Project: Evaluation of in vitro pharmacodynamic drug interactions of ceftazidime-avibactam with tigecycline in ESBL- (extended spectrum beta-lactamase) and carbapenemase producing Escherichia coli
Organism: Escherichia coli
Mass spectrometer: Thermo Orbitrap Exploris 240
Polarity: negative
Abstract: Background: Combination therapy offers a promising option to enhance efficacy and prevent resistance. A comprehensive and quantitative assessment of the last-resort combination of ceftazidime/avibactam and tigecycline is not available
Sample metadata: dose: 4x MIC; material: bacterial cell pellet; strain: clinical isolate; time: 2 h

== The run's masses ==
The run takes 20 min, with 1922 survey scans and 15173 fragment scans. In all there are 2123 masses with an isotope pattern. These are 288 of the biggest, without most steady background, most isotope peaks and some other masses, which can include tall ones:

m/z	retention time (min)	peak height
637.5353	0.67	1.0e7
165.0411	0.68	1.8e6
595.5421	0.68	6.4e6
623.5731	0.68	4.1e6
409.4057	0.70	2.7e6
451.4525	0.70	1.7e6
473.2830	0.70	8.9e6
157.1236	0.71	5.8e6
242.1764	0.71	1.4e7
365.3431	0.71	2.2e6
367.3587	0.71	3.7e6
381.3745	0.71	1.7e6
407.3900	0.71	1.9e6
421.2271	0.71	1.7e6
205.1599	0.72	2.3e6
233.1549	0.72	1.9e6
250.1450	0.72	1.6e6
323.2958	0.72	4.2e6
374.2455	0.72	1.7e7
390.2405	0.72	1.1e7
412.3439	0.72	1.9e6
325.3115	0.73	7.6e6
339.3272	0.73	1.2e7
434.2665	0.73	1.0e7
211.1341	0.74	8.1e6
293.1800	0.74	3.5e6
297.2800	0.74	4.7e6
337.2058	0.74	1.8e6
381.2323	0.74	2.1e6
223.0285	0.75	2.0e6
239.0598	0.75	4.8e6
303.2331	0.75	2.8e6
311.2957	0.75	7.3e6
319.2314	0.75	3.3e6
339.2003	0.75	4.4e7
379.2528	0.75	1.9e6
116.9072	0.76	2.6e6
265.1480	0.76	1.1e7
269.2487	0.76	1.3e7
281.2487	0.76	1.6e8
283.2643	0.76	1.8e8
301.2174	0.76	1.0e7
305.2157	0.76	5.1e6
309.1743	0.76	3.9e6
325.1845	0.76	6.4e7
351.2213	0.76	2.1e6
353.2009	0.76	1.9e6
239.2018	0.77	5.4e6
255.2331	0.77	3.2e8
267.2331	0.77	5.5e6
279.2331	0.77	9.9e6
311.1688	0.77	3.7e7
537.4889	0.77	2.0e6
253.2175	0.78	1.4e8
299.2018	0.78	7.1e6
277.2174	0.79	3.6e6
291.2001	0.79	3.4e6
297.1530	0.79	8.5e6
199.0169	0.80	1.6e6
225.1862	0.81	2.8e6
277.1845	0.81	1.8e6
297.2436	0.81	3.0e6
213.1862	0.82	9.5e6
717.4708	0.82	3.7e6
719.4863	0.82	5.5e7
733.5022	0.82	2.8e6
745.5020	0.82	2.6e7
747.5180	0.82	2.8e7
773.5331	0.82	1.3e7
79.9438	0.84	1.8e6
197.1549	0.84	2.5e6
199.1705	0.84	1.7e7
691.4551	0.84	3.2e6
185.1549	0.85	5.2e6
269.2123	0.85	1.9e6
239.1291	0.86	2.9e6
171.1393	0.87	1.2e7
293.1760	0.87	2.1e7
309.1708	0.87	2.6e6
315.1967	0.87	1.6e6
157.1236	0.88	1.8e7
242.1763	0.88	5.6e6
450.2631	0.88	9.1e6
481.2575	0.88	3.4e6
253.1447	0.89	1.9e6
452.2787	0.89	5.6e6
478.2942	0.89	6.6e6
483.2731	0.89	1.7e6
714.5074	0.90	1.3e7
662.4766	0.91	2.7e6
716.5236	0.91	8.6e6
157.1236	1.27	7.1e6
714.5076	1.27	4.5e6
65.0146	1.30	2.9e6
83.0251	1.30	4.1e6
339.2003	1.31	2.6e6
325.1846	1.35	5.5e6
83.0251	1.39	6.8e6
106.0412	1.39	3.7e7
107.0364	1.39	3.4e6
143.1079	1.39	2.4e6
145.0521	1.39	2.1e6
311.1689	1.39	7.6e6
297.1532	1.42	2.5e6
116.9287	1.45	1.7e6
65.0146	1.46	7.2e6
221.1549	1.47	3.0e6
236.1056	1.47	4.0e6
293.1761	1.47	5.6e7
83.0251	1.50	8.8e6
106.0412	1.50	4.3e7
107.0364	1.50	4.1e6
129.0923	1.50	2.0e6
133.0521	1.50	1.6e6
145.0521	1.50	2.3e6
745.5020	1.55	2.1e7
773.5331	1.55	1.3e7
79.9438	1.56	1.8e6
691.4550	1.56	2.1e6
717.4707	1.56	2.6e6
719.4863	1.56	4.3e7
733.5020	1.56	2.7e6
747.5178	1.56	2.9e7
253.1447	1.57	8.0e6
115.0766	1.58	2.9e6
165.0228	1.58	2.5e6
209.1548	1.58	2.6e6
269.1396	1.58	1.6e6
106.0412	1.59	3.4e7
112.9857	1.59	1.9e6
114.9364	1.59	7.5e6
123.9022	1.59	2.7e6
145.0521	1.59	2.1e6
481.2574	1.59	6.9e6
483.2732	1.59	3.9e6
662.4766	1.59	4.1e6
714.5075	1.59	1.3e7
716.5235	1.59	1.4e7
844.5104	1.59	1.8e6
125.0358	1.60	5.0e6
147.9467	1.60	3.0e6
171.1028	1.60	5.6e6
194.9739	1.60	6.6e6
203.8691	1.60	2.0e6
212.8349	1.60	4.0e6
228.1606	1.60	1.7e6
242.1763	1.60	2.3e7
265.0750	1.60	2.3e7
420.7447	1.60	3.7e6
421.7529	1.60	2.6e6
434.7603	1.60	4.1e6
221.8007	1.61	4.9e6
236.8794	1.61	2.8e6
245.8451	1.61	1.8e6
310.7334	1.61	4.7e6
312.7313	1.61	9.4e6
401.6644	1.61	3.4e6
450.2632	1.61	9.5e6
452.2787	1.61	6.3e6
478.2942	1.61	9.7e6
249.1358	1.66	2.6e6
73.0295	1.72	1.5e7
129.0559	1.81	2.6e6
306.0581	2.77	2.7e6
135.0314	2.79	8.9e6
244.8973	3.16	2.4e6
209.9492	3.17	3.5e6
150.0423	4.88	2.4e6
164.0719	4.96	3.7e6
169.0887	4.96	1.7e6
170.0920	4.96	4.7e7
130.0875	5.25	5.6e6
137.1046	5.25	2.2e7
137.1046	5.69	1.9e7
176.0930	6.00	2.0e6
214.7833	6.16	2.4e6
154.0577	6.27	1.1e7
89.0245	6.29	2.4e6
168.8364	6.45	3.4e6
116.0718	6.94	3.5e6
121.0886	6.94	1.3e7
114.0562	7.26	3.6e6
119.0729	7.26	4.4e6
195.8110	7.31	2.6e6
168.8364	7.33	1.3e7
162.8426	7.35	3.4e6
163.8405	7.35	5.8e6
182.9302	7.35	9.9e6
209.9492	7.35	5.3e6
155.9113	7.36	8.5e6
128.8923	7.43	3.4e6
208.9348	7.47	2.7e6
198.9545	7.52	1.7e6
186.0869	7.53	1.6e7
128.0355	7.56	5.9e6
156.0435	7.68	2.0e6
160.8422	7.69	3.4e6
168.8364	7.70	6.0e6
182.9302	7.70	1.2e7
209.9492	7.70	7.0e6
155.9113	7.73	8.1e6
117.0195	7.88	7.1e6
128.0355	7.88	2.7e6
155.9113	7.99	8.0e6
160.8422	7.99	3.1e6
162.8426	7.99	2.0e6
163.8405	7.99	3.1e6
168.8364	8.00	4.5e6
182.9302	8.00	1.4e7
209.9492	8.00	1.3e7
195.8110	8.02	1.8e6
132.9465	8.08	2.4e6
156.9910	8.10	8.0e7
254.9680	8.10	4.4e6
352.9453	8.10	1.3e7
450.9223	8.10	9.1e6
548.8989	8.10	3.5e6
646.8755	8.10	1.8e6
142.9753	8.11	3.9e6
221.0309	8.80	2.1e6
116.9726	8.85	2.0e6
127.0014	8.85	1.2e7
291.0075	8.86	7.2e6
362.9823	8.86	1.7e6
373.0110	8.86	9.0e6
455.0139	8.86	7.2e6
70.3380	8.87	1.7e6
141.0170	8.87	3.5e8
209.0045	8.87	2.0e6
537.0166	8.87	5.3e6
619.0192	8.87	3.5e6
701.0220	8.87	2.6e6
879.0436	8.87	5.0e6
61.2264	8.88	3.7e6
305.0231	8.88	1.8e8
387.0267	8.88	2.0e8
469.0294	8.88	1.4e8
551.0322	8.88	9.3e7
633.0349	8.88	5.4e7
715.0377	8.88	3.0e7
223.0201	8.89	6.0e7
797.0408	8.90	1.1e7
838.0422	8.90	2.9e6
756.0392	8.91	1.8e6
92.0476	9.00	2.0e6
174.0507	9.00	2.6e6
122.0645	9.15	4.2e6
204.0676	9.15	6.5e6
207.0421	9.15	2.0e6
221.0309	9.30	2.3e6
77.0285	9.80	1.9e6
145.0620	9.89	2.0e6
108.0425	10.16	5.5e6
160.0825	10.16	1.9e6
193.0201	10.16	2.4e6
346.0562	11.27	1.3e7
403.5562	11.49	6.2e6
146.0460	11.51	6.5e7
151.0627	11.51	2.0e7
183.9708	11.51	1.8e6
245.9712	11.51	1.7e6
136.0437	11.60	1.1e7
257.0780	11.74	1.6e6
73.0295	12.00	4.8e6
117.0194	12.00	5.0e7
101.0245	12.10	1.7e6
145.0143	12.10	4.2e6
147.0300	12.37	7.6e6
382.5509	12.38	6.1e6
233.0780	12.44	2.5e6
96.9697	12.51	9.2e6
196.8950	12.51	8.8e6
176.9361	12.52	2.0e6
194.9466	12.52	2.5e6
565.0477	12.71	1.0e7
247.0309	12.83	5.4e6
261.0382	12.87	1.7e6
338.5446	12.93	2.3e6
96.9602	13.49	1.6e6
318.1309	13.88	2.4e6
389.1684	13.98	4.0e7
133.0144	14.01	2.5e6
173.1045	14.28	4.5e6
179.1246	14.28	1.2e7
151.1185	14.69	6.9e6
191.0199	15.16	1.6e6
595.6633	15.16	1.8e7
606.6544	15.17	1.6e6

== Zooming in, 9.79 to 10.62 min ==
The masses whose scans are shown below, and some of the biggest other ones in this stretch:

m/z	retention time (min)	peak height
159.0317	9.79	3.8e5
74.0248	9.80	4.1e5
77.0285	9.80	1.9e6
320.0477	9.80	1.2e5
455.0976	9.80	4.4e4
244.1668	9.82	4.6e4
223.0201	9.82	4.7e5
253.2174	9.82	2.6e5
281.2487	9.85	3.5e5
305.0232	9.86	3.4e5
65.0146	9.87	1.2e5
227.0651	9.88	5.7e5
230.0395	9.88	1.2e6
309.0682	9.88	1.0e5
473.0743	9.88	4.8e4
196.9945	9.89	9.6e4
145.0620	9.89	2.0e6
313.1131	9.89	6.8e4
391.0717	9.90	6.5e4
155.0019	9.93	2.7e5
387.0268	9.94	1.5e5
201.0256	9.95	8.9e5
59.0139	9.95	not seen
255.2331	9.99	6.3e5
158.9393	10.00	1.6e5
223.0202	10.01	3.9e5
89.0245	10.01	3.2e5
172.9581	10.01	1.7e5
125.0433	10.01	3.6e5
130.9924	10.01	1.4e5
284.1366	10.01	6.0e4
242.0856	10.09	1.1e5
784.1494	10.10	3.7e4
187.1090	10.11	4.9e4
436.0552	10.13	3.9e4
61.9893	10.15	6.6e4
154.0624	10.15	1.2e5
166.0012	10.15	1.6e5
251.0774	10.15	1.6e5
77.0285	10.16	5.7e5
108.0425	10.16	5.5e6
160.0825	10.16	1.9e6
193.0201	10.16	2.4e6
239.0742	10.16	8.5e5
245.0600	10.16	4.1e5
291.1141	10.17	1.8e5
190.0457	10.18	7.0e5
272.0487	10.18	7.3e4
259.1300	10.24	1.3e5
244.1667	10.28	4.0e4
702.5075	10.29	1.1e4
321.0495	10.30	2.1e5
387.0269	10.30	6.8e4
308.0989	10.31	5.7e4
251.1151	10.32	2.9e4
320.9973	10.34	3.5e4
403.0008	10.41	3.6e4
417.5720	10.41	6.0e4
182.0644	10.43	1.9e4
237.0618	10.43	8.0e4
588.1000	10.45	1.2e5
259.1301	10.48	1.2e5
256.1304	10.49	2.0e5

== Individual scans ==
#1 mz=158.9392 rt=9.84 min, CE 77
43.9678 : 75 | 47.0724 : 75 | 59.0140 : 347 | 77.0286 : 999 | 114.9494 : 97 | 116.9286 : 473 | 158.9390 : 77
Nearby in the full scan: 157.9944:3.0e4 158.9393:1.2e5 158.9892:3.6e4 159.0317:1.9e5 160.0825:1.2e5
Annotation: Reads as inorganic or metal-containing ion. A better scan would help confirm this. The spectrum may be mixed.

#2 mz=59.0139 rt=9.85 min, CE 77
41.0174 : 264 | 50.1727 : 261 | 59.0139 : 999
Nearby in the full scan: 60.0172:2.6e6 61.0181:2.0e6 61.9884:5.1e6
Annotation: Ion formula C2H3O2-; adduct and structure open. A better scan would help confirm this.

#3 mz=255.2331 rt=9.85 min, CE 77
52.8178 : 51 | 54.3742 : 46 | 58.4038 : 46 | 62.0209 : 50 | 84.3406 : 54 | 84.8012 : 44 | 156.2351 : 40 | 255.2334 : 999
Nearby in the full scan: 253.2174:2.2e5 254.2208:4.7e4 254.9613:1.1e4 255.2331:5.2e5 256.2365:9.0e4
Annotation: Ion formula C16H31O2-; adduct and structure open. A better scan would help confirm this.

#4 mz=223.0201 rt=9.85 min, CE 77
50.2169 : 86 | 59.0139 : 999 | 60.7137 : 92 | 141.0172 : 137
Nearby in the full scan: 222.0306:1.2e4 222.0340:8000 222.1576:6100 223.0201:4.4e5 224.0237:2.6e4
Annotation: Reads as salt cluster ion (C6H9O6Na2-).

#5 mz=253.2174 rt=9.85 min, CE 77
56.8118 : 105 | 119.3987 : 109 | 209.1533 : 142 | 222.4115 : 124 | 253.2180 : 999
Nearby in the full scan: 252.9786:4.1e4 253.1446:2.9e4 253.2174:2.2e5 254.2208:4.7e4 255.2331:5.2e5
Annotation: Ion formula C16H29O2-; adduct and structure open. A better scan would help confirm this.

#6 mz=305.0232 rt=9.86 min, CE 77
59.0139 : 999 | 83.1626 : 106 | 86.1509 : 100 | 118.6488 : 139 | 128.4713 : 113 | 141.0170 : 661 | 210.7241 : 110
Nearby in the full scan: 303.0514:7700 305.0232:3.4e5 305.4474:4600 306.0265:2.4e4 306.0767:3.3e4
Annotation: Reads as salt cluster ion (C8H12O8Na3-).

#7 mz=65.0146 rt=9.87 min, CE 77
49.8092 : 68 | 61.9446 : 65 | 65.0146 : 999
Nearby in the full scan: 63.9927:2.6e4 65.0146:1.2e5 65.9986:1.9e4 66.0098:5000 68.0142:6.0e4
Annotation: Ion formula C3HN2-; adduct and structure open. A better scan would help confirm this.

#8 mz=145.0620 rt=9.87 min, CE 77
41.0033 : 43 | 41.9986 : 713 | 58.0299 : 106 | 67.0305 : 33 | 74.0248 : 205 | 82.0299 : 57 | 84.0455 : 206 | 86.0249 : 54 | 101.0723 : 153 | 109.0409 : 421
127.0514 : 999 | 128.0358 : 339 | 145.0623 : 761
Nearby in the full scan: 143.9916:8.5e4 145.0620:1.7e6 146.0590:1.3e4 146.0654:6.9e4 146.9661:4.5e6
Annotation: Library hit: Glutamine; C5H10N2O3; [M-H]-; N=C(O)CCC(N)C(=O)O. Ambiguous: Ala-gly (CC(N)C(O)=NCC(=O)O) fits too.
Peaks: 41.9986 CNO-; 58.0299 C2H4NO-; 67.0305 C3H3N2-; 74.0248 C2H4NO2-; 82.0299 C4H4NO-; 84.0455 C4H6NO-; 86.0249 C3H4NO2-; 101.0723 C4H9N2O-; 109.0409 C5H5N2O-; 127.0514 C5H7N2O2-; 128.0358 C5H6NO3-; 145.0623 C5H9N2O3- (precursor)

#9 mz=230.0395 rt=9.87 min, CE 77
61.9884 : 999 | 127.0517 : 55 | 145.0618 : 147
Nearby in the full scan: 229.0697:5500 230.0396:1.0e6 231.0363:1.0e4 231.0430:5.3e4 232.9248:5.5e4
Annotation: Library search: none. Formula: undetermined.

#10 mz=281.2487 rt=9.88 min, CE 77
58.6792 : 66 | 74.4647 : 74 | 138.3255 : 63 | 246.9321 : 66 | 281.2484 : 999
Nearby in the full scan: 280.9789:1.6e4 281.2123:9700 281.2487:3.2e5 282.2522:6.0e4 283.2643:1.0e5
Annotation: Ion formula C18H33O2-; adduct and structure open. A better scan would help confirm this.

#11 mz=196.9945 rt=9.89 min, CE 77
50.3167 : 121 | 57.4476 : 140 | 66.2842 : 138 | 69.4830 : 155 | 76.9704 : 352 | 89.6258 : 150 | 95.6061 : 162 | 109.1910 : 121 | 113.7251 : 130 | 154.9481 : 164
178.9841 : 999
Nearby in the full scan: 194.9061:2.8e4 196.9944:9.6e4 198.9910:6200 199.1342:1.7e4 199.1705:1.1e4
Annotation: Reads as inorganic or metal-containing ion. A better scan would help confirm this.

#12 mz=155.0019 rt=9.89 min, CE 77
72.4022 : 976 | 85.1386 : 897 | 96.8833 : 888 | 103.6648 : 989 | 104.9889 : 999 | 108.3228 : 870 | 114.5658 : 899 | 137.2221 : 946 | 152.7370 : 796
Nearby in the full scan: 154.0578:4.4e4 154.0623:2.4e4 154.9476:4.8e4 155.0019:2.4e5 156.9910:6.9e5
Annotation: Ion formula probably C3H7O5S-. A better scan would help confirm this. Much of the strong signal is not assigned to this ion.

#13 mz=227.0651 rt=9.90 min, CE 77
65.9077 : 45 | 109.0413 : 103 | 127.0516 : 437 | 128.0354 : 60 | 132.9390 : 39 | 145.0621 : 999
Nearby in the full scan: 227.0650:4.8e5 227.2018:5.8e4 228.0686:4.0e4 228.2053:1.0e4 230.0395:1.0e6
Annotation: Elutes with scan 8, and together they fit one molecule, C5H10N2O3, as [M-H]- there and [M-H+CH3COONa]- here. Without that clue: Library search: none. Formula: undetermined.

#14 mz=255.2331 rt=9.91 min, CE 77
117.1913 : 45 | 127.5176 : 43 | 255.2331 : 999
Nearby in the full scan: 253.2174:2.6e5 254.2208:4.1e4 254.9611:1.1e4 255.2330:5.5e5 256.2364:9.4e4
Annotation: Ion formula C16H31O2-; adduct and structure open. A better scan would help confirm this.

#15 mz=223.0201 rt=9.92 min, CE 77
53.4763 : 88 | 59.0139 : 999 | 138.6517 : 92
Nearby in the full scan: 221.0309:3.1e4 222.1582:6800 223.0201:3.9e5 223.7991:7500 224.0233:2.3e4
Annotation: Reads as salt cluster ion (C6H9O6Na2-). A better scan would help confirm this.

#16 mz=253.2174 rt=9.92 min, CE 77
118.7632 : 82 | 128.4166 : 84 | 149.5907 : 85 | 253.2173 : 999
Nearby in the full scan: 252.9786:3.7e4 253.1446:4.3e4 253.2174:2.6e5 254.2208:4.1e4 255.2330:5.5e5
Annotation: Ion formula C16H29O2-; adduct and structure open. A better scan would help confirm this.

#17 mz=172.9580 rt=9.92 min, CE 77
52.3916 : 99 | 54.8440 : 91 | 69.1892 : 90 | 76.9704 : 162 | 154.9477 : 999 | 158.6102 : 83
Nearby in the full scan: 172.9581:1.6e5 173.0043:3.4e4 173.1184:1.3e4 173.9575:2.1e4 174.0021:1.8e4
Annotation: Ion formula C2H5O5S2-; adduct and structure open. A better scan would help confirm this.
Peaks: 76.9704 CHO2S-; 154.9477 C2H3O4S2-

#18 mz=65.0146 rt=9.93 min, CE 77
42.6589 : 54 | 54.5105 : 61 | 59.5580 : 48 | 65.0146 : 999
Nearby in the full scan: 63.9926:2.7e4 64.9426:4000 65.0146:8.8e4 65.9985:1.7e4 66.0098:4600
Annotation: Ion formula C3HN2-; adduct and structure open. A better scan would help confirm this.

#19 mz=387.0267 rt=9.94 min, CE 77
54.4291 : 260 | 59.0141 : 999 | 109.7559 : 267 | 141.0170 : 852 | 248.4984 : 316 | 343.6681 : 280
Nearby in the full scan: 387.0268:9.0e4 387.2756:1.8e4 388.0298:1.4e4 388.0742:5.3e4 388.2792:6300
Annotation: Reads as salt cluster ion (C10H15O10Na4-). A better scan would help confirm this.

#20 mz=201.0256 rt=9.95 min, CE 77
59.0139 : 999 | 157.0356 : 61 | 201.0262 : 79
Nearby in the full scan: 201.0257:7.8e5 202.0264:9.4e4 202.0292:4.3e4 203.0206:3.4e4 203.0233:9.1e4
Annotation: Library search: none. Ranked ion formulas (unconfirmed): C5H13O4S2-, score 0.13.

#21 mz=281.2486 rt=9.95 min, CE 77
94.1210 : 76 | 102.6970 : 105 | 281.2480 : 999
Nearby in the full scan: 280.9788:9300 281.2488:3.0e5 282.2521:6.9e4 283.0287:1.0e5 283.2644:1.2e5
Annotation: Ion formula C18H33O2-; adduct and structure open. A better scan would help confirm this.

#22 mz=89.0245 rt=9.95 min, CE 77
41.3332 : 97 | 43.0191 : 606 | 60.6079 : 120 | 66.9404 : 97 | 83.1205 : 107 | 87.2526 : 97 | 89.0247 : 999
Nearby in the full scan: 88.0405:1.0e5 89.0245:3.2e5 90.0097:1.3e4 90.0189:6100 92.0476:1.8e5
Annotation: Ion formula C3H5O3-; adduct and structure open. A better scan would help confirm this.
Peaks: 43.0191 C2H3O-; 89.0247 C3H5O3- (precursor)

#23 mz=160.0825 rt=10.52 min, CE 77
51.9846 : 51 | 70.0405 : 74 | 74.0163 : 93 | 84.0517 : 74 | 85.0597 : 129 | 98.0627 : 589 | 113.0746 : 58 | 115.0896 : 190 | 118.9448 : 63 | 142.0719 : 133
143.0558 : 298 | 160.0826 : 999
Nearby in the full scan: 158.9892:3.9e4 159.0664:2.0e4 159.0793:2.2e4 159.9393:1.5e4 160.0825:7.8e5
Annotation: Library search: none. Formula: undetermined. Neutral losses: NH3 to 143.0558, H2O to 142.0719.

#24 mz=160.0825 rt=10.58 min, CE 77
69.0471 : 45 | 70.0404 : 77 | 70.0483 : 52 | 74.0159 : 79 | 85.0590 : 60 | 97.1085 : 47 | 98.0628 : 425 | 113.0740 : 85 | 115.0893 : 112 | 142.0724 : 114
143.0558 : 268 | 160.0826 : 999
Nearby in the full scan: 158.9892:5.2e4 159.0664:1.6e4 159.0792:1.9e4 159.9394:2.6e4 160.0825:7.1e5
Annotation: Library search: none. Formula: undetermined. Neutral losses: NH3 to 143.0558, H2O to 142.0724.

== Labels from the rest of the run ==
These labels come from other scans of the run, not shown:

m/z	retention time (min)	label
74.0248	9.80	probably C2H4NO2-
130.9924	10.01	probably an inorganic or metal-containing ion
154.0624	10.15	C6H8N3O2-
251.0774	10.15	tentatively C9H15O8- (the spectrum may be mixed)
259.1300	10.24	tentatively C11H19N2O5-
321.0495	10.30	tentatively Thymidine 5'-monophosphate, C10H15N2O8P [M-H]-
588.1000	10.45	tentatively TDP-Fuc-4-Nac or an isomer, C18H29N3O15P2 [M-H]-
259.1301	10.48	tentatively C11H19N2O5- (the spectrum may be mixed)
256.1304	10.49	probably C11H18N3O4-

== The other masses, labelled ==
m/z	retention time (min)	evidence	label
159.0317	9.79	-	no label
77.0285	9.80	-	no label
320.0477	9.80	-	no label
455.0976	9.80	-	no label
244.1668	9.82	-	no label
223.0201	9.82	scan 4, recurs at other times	probably a salt cluster ion (perhaps background, or a peak's tail)
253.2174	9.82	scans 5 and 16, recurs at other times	probably C16H29O2- (perhaps background, or a peak's tail)
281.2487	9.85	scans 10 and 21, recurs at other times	probably C18H33O2- (perhaps background, or a peak's tail)
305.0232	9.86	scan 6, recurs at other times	probably a salt cluster ion (perhaps background, or a peak's tail)
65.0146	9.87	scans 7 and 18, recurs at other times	probably C3HN2- (perhaps background, or a peak's tail)
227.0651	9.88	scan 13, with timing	probably [M-H+CH3COONa]- of the molecule that gives 145.0620 (putatively Glutamine or an isomer)
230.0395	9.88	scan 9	no label
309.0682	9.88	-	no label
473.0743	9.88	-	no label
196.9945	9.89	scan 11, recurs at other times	probably an inorganic or metal-containing ion (perhaps background, or a peak's tail)
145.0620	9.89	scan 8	putatively Glutamine or an isomer, C5H10N2O3 [M-H]-
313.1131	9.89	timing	probably [2M+Na-2H]- of the molecule that gives 145.0620 (putatively Glutamine or an isomer)
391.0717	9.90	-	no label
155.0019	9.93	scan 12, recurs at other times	tentatively C3H7O5S- (the spectrum may be mixed) (perhaps background, or a peak's tail)
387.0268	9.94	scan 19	probably a salt cluster ion
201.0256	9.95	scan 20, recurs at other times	no label (perhaps background, or a peak's tail)
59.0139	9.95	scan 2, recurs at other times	probably C2H3O2- (not in the survey scan, so doubtful) (perhaps background, or a peak's tail)
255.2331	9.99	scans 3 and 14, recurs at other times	probably C16H31O2- (perhaps background, or a peak's tail)
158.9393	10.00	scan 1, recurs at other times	probably an inorganic or metal-containing ion (perhaps background, or a peak's tail)
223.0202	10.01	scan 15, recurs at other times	probably a salt cluster ion (perhaps background, or a peak's tail)
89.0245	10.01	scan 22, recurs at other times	probably C3H5O3- (perhaps background, or a peak's tail)
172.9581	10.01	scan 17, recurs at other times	probably C2H5O5S2- (perhaps background, or a peak's tail)
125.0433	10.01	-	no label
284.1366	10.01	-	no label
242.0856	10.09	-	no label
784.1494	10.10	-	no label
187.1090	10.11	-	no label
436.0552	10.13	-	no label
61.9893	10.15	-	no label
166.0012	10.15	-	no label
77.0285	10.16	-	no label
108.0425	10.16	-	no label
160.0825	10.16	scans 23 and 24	no label
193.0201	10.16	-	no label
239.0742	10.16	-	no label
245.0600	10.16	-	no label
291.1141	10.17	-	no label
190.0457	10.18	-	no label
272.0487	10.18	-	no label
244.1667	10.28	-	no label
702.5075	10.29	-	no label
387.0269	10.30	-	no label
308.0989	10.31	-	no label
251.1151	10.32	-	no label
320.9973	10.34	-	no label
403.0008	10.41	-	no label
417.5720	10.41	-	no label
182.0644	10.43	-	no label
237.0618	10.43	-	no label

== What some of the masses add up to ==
- At 9.89 min, 3 masses probably come from one molecule, putatively Glutamine or an isomer (C5H10N2O3): 145.0620 [M-H]-, 227.0651 [M-H+CH3COONa]- and 313.1131 [2M+Na-2H]-.